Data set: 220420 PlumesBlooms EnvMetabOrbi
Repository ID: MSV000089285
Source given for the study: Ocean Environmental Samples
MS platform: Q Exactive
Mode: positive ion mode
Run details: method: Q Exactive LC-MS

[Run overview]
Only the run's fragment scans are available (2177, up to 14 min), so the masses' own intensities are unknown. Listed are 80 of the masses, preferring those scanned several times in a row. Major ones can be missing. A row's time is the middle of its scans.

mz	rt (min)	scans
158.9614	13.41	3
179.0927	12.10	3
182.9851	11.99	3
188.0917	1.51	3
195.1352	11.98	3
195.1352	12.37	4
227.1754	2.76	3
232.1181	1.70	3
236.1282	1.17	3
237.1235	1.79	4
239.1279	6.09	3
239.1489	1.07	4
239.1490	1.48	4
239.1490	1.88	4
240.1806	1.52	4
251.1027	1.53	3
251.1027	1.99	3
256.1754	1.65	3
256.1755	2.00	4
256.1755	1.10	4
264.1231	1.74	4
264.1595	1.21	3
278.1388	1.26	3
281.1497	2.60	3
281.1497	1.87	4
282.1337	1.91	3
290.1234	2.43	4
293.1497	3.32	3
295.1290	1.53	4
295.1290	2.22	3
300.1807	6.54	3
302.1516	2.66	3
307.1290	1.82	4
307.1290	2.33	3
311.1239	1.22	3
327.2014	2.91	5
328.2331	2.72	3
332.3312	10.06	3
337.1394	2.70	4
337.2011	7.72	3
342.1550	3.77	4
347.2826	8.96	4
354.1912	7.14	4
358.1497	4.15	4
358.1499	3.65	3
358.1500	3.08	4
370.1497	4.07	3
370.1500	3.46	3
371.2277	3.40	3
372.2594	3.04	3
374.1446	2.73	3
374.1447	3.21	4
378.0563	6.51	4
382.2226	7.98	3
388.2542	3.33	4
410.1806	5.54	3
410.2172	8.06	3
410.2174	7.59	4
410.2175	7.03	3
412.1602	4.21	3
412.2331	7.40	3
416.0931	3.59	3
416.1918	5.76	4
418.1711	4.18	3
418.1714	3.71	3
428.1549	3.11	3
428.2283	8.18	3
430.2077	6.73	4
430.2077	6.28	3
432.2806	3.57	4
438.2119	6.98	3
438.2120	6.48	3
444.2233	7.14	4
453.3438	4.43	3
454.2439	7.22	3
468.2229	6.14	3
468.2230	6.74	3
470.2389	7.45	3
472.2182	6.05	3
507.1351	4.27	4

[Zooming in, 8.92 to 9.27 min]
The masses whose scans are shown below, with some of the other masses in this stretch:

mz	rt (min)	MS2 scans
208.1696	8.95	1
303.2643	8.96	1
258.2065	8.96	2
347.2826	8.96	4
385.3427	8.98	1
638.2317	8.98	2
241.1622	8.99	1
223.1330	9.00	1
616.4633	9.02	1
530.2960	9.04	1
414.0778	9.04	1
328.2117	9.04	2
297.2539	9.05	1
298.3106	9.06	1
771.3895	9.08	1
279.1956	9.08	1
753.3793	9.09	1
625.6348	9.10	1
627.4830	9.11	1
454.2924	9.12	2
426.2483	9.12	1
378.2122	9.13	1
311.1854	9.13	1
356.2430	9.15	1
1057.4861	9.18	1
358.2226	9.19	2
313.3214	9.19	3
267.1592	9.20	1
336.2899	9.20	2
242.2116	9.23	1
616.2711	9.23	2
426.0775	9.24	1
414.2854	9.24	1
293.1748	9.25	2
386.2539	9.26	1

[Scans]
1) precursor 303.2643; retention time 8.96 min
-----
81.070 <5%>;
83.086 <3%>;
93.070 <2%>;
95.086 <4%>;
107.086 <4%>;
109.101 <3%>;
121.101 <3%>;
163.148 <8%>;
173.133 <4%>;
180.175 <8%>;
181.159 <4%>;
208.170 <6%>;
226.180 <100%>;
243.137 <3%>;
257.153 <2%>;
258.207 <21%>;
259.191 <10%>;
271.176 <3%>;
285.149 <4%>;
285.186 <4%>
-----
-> Neutral losses: C2H7N to 258.207. Ion formula probably C16H35N2O3+. (p = 0.60)

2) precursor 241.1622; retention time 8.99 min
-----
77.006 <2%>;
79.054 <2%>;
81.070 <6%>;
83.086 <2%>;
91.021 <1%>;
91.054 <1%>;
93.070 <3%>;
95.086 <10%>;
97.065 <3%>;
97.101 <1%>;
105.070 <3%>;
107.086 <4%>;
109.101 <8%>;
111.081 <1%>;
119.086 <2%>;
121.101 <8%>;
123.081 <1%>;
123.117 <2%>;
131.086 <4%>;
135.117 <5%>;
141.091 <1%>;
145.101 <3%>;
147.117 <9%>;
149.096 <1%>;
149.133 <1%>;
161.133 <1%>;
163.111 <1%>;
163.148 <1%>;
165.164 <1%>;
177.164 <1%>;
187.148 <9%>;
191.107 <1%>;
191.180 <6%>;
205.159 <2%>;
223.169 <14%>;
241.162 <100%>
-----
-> Fragments with one fitting formula: 135.117 C10H15+, 121.101 C9H13+, 109.101 C8H13+, 95.086 C7H11+, 81.070 C6H9+.

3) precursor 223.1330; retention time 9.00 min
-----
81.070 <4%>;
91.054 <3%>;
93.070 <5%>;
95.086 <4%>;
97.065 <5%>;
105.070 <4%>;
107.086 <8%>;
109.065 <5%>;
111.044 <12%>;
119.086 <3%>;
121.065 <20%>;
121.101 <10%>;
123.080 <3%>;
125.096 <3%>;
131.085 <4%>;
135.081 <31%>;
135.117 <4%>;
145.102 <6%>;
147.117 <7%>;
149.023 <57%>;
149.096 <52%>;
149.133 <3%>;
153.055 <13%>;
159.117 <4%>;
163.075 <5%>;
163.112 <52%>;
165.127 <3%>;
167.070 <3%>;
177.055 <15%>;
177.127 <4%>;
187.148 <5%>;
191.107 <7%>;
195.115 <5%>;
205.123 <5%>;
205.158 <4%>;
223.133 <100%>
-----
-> Neutral losses: CH4O to 191.107, C2H4O2 to 163.112. C13H19O3+; most likely C13H18O3 as [M+H]+. No structure assigned. (p = 0.74)

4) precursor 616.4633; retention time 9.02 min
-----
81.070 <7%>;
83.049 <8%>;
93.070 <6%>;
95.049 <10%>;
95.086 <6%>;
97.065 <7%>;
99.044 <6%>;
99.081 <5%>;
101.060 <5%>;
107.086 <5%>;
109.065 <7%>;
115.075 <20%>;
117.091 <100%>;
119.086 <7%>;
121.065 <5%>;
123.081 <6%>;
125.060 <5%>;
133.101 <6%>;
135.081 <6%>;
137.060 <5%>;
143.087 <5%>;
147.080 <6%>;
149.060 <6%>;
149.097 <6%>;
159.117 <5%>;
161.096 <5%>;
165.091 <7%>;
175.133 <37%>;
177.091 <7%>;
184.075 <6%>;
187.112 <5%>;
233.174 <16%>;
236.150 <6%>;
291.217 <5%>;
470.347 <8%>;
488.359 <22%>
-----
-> [M+NH4]+ of C30H62O11; probably PPG (10), CC(O)COC(C)COC(C)COC(C)COC(C)COC(C)COC(C)COC(C)COC(C)COC(C)CO or a near isomer. (p = 0.78).
Structure candidates for C30H62O11 [M+NH4]+, most likely first: 37% PPG (10), CC(O)COC(C)COC(C)COC(C)COC(C)COC(C)COC(C)COC(C)COC(C)COC(C)CO | 63% not listed

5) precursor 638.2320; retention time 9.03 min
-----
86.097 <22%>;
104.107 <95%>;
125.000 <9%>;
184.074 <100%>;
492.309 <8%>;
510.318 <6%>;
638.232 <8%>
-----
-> Fragments with one fitting formula: 104.107 C5H14NO+, 86.097 C5H12N+. Possible markers: 104.107 (choline).

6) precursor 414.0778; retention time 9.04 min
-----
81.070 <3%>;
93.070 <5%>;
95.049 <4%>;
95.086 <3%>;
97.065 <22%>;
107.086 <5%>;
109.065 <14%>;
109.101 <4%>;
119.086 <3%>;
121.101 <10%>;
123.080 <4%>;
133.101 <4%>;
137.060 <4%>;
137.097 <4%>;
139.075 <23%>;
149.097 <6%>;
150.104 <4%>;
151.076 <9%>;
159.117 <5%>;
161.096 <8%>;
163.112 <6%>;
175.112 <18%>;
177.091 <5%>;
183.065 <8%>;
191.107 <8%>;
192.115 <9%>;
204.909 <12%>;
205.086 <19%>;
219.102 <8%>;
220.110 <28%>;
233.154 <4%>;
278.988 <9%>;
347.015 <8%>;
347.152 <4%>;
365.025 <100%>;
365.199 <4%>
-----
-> Fragments with one fitting formula: 151.076 C9H11O2+, 139.075 C8H11O2+, 121.101 C9H13+, 109.065 C7H9O+, 97.065 C6H9O+. Candidate ion formulas, none certain: C15H16N3O11+ 0.75. The first would be C15H15N3O11 as [M+H]+.

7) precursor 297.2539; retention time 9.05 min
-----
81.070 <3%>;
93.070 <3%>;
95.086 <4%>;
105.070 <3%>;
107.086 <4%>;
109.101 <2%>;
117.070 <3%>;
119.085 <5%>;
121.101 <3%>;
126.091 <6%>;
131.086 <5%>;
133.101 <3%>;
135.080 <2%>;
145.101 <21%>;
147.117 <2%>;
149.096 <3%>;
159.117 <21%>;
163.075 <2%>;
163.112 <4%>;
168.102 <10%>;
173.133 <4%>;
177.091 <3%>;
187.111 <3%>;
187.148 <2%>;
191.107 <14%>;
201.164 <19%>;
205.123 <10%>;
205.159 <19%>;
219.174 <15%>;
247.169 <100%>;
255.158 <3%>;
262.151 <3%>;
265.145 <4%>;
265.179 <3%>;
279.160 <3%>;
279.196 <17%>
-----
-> The ion is C17H33N2O2+. This scan alone may not settle the call. Much of the strong signal is not assigned to this ion.

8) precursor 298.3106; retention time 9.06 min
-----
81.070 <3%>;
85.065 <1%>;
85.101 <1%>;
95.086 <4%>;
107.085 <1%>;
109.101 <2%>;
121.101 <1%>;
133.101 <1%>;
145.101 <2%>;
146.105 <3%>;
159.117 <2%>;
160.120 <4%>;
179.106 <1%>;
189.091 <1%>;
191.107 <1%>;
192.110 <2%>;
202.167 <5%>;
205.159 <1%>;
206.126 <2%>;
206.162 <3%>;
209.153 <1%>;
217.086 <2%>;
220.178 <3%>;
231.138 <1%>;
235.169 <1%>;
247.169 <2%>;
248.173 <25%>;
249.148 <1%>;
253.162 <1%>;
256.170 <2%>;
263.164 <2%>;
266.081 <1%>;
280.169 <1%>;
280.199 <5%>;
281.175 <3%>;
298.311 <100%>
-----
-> Fragments with one fitting formula: 95.086 C7H11+, 81.070 C6H9+.

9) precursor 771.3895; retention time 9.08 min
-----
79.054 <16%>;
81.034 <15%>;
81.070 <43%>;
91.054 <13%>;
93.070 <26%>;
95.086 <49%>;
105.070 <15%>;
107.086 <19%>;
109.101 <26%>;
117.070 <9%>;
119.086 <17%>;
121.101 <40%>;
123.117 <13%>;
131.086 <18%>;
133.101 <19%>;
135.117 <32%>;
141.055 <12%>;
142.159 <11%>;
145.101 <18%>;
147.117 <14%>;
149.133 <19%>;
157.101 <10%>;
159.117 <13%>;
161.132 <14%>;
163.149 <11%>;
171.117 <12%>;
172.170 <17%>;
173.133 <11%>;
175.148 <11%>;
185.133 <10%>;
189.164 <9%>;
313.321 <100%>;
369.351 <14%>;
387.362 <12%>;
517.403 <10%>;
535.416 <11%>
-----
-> Fragments with one fitting formula: 135.117 C10H15+, 121.101 C9H13+, 95.086 C7H11+, 93.070 C7H9+, 81.070 C6H9+.

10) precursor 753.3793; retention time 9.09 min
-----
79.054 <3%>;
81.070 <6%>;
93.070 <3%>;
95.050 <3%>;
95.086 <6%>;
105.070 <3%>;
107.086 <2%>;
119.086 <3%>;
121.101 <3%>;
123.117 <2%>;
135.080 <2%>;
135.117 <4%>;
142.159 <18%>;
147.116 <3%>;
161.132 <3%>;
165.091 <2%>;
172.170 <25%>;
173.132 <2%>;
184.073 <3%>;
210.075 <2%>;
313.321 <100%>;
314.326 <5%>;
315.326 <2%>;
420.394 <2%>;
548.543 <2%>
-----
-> Fragments with one fitting formula: 172.170 C10H22NO+, 142.159 C9H20N+, 95.086 C7H11+, 81.070 C6H9+.

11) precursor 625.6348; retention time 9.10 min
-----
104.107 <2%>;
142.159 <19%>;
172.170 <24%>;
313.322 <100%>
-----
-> Ion formula probably C38H81N4O2+. (p = 0.69)

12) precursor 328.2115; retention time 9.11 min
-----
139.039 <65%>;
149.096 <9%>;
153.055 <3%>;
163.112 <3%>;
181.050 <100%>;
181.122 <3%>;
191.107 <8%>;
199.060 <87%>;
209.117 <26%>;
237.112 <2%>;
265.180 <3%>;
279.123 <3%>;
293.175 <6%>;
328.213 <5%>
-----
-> C17H30NO5+; most likely C17H26O5 as [M+NH4]+. No structure assigned. (p = 0.87)

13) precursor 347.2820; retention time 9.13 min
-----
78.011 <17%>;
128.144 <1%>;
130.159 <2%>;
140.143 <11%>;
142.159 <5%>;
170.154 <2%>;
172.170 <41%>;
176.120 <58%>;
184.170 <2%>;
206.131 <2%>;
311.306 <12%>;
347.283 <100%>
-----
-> Neutral losses: HCl to 311.306. Fragments with one fitting formula: 172.170 C10H22NO+, 142.159 C9H20N+, 140.143 C9H18N+.

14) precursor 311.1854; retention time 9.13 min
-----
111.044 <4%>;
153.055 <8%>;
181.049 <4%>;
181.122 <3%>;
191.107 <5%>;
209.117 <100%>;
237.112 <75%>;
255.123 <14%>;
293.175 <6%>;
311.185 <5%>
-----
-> Neutral losses: C4H8 to 255.123. Ion formula probably C17H27O5+. (p = 0.83)

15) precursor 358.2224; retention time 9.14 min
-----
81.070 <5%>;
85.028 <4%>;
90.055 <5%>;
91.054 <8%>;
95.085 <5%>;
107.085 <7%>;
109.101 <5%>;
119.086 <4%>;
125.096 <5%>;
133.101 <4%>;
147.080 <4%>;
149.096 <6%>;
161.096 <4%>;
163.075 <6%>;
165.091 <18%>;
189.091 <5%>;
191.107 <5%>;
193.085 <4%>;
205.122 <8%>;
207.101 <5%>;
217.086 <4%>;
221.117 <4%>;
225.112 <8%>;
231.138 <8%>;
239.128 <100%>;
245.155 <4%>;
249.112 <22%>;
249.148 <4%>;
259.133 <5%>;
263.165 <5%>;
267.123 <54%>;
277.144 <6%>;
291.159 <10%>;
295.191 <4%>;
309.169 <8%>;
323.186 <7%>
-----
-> C18H32NO6+; most likely C18H28O6 as [M+NH4]+. No structure assigned. (p = 0.89)

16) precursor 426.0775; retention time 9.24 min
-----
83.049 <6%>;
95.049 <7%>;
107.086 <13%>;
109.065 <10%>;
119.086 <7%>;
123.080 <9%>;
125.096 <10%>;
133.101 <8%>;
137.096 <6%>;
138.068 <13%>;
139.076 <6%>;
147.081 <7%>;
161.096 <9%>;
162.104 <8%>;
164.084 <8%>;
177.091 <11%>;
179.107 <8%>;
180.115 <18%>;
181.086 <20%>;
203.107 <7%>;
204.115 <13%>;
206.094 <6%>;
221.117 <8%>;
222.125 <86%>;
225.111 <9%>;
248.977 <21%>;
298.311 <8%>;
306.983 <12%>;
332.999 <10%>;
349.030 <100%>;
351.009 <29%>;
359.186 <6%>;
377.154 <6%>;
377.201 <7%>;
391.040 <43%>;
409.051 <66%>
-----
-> Neutral losses: NH3 to 409.051, H2O + NH3 to 391.040. Fragments with one fitting formula: 133.101 C10H13+, 125.096 C8H13O+, 123.080 C8H11O+, 109.065 C7H9O+, 107.086 C8H11+. Candidate ion formulas, none certain: C12H22NNaO12P+ 0.51; C19H21ClNO6S+ 0.39. The first would be C12H22NO12P as [M+Na]+.

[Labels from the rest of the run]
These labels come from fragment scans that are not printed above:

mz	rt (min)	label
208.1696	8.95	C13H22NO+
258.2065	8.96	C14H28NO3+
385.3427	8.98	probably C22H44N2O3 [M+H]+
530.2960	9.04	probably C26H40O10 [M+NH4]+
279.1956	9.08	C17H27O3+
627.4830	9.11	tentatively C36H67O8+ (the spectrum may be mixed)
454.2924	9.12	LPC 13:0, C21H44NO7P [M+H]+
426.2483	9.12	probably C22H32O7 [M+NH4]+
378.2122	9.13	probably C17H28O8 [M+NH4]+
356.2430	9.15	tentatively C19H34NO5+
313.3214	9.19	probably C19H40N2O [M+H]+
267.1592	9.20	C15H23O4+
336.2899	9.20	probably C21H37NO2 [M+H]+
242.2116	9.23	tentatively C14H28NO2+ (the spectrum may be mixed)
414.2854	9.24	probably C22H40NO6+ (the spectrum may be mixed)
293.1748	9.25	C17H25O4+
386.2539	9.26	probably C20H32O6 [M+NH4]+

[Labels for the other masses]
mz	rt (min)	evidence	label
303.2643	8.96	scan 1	tentatively C16H35N2O3+
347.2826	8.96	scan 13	no label
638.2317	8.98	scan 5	no label
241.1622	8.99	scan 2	no label
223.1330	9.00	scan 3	probably C13H18O3 [M+H]+
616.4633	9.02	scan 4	likely PPG (10) or an isomer, C30H62O11 [M+NH4]+, usually a lab contaminant
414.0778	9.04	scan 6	no label
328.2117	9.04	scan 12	probably C17H26O5 [M+NH4]+
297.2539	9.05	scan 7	probably C17H33N2O2+ (the spectrum may be mixed)
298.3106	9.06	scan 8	no label
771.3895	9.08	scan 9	no label
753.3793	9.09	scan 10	no label
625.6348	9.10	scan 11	tentatively C38H81N4O2+
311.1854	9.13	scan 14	tentatively C17H27O5+
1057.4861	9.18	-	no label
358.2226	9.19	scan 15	probably C18H28O6 [M+NH4]+
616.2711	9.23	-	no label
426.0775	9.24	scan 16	no label